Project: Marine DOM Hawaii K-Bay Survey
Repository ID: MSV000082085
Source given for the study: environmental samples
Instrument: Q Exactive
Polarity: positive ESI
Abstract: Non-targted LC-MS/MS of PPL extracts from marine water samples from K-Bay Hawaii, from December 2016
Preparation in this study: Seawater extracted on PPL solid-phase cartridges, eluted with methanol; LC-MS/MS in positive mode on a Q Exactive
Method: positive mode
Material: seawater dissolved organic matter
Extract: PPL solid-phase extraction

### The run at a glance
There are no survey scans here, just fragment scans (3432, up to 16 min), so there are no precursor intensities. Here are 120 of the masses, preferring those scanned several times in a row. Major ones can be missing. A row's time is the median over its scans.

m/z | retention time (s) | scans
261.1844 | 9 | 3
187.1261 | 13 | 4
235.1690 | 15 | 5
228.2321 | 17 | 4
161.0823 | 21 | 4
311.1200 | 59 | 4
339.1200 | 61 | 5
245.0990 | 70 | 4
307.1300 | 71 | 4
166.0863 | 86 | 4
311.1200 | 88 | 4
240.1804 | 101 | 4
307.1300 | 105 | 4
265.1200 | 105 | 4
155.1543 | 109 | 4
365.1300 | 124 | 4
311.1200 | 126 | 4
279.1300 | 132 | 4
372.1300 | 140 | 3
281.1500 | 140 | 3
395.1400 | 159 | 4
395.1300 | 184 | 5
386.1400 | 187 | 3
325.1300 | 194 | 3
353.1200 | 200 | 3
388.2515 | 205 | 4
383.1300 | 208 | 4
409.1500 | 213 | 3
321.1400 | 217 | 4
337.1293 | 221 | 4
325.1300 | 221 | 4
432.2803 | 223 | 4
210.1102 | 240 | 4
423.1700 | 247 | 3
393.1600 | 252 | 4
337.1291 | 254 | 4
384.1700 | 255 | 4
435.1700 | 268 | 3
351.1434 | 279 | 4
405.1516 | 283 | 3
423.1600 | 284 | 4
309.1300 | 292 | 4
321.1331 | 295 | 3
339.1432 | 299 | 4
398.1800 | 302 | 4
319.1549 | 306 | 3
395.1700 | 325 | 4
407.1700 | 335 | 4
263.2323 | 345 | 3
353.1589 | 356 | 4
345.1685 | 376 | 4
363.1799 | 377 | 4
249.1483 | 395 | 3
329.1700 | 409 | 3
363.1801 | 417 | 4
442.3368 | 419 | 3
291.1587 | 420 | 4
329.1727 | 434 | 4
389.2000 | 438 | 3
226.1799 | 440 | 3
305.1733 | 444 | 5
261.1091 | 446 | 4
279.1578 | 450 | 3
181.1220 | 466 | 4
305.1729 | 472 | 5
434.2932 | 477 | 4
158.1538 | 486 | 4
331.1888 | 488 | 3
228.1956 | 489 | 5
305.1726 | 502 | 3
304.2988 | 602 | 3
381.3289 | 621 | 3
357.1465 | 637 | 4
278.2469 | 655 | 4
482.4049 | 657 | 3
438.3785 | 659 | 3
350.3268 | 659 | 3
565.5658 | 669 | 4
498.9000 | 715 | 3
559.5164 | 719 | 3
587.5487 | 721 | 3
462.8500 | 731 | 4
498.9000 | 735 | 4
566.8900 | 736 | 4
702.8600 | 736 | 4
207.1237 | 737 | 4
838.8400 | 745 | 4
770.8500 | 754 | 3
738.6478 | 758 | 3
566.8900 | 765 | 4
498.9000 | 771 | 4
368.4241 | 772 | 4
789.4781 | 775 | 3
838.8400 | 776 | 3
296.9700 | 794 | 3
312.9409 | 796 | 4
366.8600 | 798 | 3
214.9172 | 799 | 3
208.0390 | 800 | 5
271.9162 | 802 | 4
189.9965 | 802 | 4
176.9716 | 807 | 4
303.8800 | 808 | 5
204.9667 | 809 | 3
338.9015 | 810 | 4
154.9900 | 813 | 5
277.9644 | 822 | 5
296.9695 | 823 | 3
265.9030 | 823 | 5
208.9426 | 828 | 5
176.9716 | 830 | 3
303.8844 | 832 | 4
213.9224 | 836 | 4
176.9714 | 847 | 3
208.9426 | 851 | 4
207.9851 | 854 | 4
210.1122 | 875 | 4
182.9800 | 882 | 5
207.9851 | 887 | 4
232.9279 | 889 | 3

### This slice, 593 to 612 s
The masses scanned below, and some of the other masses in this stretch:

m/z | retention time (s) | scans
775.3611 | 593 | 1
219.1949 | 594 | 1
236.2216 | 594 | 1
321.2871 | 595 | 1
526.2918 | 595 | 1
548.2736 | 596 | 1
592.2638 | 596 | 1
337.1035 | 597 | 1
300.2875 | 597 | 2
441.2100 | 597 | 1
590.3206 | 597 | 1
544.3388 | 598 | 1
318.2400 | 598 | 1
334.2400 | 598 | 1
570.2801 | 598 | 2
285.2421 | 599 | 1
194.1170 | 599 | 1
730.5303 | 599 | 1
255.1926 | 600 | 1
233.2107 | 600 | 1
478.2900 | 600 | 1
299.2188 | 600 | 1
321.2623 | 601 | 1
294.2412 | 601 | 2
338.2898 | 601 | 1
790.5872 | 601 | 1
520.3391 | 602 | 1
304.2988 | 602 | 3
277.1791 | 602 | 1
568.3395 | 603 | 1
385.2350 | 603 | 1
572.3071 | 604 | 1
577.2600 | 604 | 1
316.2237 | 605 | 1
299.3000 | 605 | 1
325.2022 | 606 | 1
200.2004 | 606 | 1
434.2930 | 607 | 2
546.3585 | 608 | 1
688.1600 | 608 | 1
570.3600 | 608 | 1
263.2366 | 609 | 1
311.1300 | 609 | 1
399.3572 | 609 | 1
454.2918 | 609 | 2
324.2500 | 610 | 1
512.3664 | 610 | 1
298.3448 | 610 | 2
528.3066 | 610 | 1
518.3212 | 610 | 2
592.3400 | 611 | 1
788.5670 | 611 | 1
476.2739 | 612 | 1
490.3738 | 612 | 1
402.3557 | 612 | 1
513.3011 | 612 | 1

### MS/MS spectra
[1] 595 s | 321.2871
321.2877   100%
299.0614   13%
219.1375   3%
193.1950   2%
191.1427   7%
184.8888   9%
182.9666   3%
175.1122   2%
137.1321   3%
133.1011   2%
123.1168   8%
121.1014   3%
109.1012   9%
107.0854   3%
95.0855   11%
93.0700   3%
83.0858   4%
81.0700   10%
Small ions: 121.1014 C9H13+, 109.1012 C8H13+, 107.0854 C8H11+, 95.0855 C7H11+, 93.0700 C7H9+, 83.0858 C6H11+, 81.0700 C6H9+. No formula scored well. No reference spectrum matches.

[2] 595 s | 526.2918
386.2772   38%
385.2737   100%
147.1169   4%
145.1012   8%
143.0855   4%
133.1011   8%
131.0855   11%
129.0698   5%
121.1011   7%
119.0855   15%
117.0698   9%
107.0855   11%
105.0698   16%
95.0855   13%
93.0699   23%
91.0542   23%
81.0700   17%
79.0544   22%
Level 3: LPE 22:6 | C27H44NO7P | [M+H]+.
Annotated peaks:
  m/z 385.2737 C25H37O3+
  m/z 147.1169 C11H15+
  m/z 145.1012 C11H13+
  m/z 143.0855 C11H11+
  m/z 133.1011 C10H13+
  m/z 131.0855 C10H11+
  m/z 129.0698 C10H9+
  m/z 121.1011 C9H13+
  m/z 119.0855 C9H11+
  m/z 117.0698 C9H9+
  m/z 107.0855 C8H11+
  m/z 105.0698 C8H9+
  m/z 95.0855 C7H11+
  m/z 93.0699 C7H9+
  m/z 91.0542 C7H7+
  m/z 81.0700 C6H9+
  m/z 79.0544 C6H7+

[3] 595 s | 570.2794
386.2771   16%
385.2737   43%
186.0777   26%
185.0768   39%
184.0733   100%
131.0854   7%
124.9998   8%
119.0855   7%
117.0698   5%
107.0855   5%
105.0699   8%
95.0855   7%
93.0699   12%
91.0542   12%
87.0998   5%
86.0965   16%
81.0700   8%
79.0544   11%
Small ions: 131.0854 C10H11+, 119.0855 C9H11+, 117.0698 C9H9+, 107.0855 C8H11+, 105.0699 C8H9+, 95.0855 C7H11+, 93.0699 C7H9+, 91.0542 C7H7+, 86.0965 C5H12N+, 81.0700 C6H9+, 79.0544 C6H7+. No formula scored well. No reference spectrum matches.

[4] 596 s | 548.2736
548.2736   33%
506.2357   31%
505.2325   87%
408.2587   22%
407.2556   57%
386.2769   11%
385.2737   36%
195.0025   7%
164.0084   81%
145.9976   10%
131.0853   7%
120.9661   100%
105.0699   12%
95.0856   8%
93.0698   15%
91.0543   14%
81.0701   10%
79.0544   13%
Elutes with scan 2, and the two masses fit one molecule, C27H44NO7P, as [M+H]+ there and [M+Na]+ here. Going by this scan only: Small ions: 131.0853 C10H11+, 105.0699 C8H9+, 95.0856 C7H11+, 93.0698 C7H9+, 91.0543 C7H7+, 81.0701 C6H9+, 79.0544 C6H7+. No formula scored well. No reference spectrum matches.

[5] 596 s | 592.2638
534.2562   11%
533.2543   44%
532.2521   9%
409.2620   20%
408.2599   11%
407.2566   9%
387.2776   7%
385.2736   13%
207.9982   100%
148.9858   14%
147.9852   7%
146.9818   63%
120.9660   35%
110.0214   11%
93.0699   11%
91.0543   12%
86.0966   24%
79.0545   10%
Small ions: 93.0699 C7H9+, 91.0543 C7H7+, 86.0966 C5H12N+, 79.0545 C6H7+. No formula scored well. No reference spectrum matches.

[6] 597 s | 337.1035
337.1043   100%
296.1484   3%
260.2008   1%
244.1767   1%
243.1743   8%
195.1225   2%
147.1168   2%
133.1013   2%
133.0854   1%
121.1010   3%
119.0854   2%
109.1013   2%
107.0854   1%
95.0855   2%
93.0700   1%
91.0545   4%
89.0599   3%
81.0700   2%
Small ions: 147.1168 C11H15+, 133.1013 C10H13+, 121.1010 C9H13+, 119.0854 C9H11+, 109.1013 C8H13+, 107.0854 C8H11+, 95.0855 C7H11+, 93.0700 C7H9+, 91.0545 C7H7+, 89.0599 C4H9O2+, 81.0700 C6H9+. Often a marker: 91.0545 (benzyl or tropylium), 89.0599 (polyethylene glycol unit); isomers are possible. No formula scored well. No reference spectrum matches.

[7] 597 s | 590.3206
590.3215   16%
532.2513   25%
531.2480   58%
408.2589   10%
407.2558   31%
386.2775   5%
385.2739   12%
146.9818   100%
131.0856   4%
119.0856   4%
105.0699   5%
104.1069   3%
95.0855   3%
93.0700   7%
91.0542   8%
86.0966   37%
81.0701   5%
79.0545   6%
Small ions: 105.0699 C8H9+, 93.0700 C7H9+, 91.0542 C7H7+, 86.0966 C5H12N+, 81.0701 C6H9+, 79.0545 C6H7+. Often a marker: 86.0966 (leucine or isoleucine immonium); isomers are possible. No formula scored well. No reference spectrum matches.

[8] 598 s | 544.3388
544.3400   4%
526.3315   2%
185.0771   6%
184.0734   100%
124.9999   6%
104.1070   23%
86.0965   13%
Level 3: LPC 20:4 | C28H50NO7P | [M+H]+.
Annotated peaks:
  m/z 544.3400 C28H51NO7P+ precursor
  m/z 184.0734 C5H15NO4P+
  m/z 124.9999 C2H6O4P+
  m/z 104.1070 C5H14NO+
  m/z 86.0965 C5H12N+

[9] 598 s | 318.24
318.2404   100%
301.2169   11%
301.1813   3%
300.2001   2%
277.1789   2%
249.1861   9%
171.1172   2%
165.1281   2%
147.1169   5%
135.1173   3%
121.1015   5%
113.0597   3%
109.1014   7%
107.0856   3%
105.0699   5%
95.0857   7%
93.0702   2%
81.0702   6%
Small ions: 165.1281 C11H17O+, 135.1173 C10H15+, 121.1015 C9H13+, 113.0597 C6H9O2+, 109.1014 C8H13+, 107.0856 C8H11+, 105.0699 C8H9+, 95.0857 C7H11+, 93.0702 C7H9+, 81.0702 C6H9+. No formula scored well. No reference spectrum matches.

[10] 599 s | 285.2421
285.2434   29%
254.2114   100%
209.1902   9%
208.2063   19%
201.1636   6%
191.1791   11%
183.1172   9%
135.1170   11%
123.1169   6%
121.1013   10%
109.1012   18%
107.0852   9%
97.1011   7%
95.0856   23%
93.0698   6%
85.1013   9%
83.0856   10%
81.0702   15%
Small ions: 123.1169 C9H15+, 109.1012 C8H13+, 97.1011 C7H13+, 95.0856 C7H11+, 85.1013 C6H13+, 83.0856 C6H11+, 81.0702 C6H9+. No formula scored well. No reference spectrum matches.

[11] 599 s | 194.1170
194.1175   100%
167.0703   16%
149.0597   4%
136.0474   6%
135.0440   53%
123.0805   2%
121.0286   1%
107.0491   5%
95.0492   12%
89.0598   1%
Small ions: 107.0491 C7H7O+, 95.0492 C6H7O+. No formula scored well. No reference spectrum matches.

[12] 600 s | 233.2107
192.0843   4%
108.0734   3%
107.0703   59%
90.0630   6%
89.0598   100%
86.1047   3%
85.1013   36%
Small ions: 107.0703 C4H11O3+, 89.0598 C4H9O2+, 85.1013 C6H13+. Often a marker: 89.0598 (polyethylene glycol unit); isomers are possible. No formula scored well. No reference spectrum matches.

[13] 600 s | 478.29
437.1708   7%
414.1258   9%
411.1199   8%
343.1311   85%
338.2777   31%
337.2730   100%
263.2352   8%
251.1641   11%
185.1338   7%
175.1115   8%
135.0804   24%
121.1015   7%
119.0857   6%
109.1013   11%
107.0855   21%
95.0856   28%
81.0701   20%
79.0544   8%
LPE 18:2, C23H44NO7P, [M+H]+; lysophosphatidylethanolamine by its class-specific fragments.
Annotated peaks:
  m/z 337.2730 C21H37O3+
  m/z 251.1641 C15H23O3+
  m/z 175.1115 C12H15O+
  m/z 135.0804 C9H11O+
  m/z 121.1015 C9H13+
  m/z 119.0857 C9H11+
  m/z 109.1013 C8H13+
  m/z 107.0855 C8H11+
  m/z 95.0856 C7H11+
  m/z 81.0701 C6H9+
  m/z 79.0544 C6H7+

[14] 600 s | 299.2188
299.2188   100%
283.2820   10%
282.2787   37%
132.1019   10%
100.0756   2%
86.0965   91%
Small ions: 86.0965 C5H12N+. Often a marker: 86.0965 (leucine or isoleucine immonium); isomers are possible. No formula scored well. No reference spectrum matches.

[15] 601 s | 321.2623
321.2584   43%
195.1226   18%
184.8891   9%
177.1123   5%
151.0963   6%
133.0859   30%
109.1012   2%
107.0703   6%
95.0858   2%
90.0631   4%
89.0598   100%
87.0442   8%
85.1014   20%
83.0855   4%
Small ions: 133.0859 C6H13O3+, 107.0703 C4H11O3+, 89.0598 C4H9O2+, 87.0442 C4H7O2+, 85.1014 C6H13+. Often a marker: 133.0859 (polyethylene glycol unit), 89.0598 (polyethylene glycol unit); isomers are possible. No formula scored well. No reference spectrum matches.

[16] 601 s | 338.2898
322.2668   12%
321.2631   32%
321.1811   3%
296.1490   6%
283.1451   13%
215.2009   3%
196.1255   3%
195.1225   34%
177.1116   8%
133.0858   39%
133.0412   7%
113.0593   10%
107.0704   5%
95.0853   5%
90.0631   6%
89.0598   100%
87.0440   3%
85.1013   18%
Small ions: 133.0858 C6H13O3+, 107.0704 C4H11O3+, 95.0853 C7H11+, 89.0598 C4H9O2+, 85.1013 C6H13+. Often a marker: 133.0858 (polyethylene glycol unit), 89.0598 (polyethylene glycol unit); isomers are possible. No formula scored well. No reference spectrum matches.

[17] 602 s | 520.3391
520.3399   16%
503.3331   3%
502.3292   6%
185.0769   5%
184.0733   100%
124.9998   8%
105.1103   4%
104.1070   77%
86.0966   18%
Level 3: LPC 18:2 | C26H50NO7P | [M+H]+.
Annotated peaks:
  m/z 520.3399 C26H51NO7P+ precursor
  m/z 502.3292 C26H49NO6P+ loss of H2O
  m/z 184.0733 C5H15NO4P+
  m/z 124.9998 C2H6O4P+
  m/z 104.1070 C5H14NO+
  m/z 86.0966 C5H12N+

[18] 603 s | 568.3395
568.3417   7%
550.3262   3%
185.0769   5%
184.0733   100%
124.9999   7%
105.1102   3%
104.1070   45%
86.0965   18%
Fragments are those of a lysophosphatidylcholine. Mass fits LPC 22:6, C30H50NO7P, as [M+H]+.
Annotated peaks:
  m/z 568.3417 C30H51NO7P+ precursor
  m/z 184.0733 C5H15NO4P+
  m/z 124.9999 C2H6O4P+
  m/z 104.1070 C5H14NO+
  m/z 86.0965 C5H12N+

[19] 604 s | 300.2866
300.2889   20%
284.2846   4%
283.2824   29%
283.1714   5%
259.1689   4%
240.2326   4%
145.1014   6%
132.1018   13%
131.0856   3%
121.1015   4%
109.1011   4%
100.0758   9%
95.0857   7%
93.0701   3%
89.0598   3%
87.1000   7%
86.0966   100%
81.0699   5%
Small ions: 100.0758 C5H10NO+, 95.0857 C7H11+, 86.0966 C5H12N+. Often a marker: 86.0966 (leucine or isoleucine immonium); isomers are possible. No formula scored well. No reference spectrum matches.

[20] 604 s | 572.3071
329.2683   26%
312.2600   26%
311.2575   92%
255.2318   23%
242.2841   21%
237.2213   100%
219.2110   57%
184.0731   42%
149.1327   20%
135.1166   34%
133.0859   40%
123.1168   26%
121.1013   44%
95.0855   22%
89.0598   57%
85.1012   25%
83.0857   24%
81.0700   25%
Small ions: 149.1327 C11H17+, 135.1166 C10H15+, 133.0859 C6H13O3+, 123.1168 C9H15+, 121.1013 C9H13+, 95.0855 C7H11+, 89.0598 C4H9O2+, 85.1012 C6H13+, 83.0857 C6H11+, 81.0700 C6H9+. Often a marker: 133.0859 (polyethylene glycol unit), 89.0598 (polyethylene glycol unit); isomers are possible. No formula scored well. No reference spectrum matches.

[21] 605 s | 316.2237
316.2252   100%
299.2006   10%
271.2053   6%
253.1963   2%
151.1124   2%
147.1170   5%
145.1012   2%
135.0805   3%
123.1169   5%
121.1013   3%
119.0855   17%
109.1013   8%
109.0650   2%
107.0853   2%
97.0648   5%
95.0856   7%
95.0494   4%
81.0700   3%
Small ions: 151.1124 C10H15O+, 147.1170 C11H15+, 135.0805 C9H11O+, 123.1169 C9H15+, 121.1013 C9H13+, 119.0855 C9H11+, 109.1013 C8H13+, 109.0650 C7H9O+, 107.0853 C8H11+, 97.0648 C6H9O+, 95.0856 C7H11+, 95.0494 C6H7O+, 81.0700 C6H9+. No formula scored well. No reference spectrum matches.

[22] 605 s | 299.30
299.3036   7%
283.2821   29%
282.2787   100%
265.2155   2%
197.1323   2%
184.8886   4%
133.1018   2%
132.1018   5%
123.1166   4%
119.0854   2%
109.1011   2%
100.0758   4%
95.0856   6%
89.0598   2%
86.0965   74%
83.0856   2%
Small ions: 95.0856 C7H11+, 86.0965 C5H12N+. Often a marker: 86.0965 (leucine or isoleucine immonium); isomers are possible. No formula scored well. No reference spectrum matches.

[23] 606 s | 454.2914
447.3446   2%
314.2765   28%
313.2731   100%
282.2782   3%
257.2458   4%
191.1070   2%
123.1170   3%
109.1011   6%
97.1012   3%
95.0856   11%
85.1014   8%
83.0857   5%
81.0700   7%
LPE 16:0, C21H44NO7P, [M+H]+; lysophosphatidylethanolamine by its class-specific fragments.
Annotated peaks:
  m/z 313.2731 C19H37O3+
  m/z 109.1011 C8H13+
  m/z 95.0856 C7H11+
  m/z 85.1014 C6H13+
  m/z 83.0857 C6H11+
  m/z 81.0700 C6H9+

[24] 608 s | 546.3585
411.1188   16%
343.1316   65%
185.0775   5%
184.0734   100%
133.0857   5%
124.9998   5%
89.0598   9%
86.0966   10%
Small ions: 89.0598 C4H9O2+, 86.0966 C5H12N+. No formula scored well. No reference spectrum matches.

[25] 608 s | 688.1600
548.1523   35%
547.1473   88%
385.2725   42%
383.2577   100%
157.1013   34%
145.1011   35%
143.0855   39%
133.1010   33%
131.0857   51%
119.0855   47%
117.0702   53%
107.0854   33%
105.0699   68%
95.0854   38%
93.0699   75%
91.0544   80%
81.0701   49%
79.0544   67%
Small ions: 157.1013 C12H13+, 145.1011 C11H13+, 143.0855 C11H11+, 133.1010 C10H13+, 131.0857 C10H11+, 119.0855 C9H11+, 117.0702 C9H9+, 107.0854 C8H11+, 105.0699 C8H9+, 95.0854 C7H11+, 93.0699 C7H9+, 91.0544 C7H7+, 81.0701 C6H9+, 79.0544 C6H7+. Often a marker: 91.0544 (benzyl or tropylium); isomers are possible. No formula scored well. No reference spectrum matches.

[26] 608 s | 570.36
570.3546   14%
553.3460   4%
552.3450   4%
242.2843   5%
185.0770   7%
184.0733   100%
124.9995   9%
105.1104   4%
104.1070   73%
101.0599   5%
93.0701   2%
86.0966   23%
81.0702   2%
Small ions: 104.1070 C5H14NO+, 101.0599 C5H9O2+, 86.0966 C5H12N+. Often a marker: 104.1070 (choline); isomers are possible. No formula scored well. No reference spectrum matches.

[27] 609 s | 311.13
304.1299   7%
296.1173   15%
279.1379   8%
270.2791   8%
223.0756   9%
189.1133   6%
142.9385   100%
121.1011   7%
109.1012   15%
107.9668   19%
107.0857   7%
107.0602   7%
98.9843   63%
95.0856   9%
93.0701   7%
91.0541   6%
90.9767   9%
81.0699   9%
Small ions: 121.1011 C9H13+, 109.1012 C8H13+, 107.0857 C8H11+, 107.0602 C6H7N2+, 95.0856 C7H11+, 93.0701 C7H9+, 91.0541 C7H7+, 81.0699 C6H9+. No formula scored well. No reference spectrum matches.

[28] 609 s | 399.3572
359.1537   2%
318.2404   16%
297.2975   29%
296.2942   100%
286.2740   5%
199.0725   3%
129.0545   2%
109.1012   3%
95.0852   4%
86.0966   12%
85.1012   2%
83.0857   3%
Small ions: 86.0966 C5H12N+. No formula scored well. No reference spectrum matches.

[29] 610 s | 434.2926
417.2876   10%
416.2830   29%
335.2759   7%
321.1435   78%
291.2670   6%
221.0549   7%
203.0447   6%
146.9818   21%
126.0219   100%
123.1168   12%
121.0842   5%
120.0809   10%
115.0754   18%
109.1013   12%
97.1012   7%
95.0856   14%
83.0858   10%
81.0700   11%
Small ions: 123.1168 C9H15+, 120.0809 C8H10N+, 115.0754 C6H11O2+, 109.1013 C8H13+, 97.1012 C7H13+, 95.0856 C7H11+, 83.0858 C6H11+, 81.0700 C6H9+. No formula scored well. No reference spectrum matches.

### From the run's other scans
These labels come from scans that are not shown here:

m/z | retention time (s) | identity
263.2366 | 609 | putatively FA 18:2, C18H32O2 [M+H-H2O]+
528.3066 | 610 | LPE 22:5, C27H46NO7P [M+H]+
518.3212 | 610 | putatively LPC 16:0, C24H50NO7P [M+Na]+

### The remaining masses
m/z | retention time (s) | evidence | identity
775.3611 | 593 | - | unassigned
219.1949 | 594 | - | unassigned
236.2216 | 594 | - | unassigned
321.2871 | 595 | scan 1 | unassigned
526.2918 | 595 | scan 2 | LPE 22:6, C27H44NO7P [M+H]+
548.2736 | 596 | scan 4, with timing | probably [M+Na]+ of the molecule that gives 526.2918 (LPE 22:6)
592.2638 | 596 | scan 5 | unassigned
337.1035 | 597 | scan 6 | unassigned
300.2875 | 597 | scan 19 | unassigned
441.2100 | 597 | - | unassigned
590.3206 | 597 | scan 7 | unassigned
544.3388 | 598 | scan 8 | LPC 20:4, C28H50NO7P [M+H]+
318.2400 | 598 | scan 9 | unassigned
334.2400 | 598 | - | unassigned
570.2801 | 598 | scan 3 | unassigned
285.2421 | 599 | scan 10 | unassigned
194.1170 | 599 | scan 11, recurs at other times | unassigned (perhaps background, or a peak's tail)
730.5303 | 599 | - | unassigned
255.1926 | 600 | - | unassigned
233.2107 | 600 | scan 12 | unassigned
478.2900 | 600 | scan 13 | LPE 18:2, C23H44NO7P [M+H]+
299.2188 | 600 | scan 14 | unassigned
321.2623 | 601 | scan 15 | unassigned
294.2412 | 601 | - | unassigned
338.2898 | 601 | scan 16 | unassigned
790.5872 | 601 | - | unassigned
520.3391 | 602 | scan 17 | LPC 18:2, C26H50NO7P [M+H]+
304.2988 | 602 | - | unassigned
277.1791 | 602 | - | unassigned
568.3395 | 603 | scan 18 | LPC 22:6, C30H50NO7P [M+H]+
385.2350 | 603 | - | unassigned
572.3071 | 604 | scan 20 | unassigned
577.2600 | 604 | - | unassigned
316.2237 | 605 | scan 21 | unassigned
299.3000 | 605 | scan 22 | unassigned
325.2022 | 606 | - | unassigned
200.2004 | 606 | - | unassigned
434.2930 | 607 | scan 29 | unassigned
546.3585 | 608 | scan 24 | unassigned
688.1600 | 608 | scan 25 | unassigned
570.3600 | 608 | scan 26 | unassigned
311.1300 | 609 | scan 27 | unassigned
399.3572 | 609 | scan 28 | unassigned
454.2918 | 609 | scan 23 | LPE 16:0, C21H44NO7P [M+H]+
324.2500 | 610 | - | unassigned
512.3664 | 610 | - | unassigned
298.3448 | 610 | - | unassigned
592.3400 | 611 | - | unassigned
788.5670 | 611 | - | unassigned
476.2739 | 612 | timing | probably [M+Na]+ of the molecule that gives 454.2918 (LPE 16:0)
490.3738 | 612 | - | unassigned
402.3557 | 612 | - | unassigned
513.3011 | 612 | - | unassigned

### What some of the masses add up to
- At 595 s, 2 masses probably come from one molecule, LPE 22:6 (C27H44NO7P): 526.2918 [M+H]+ and 548.2736 [M+Na]+.
- At 609 s, 2 masses probably come from one molecule, LPE 16:0 (C21H44NO7P): 454.2918 [M+H]+ and 476.2739 [M+Na]+.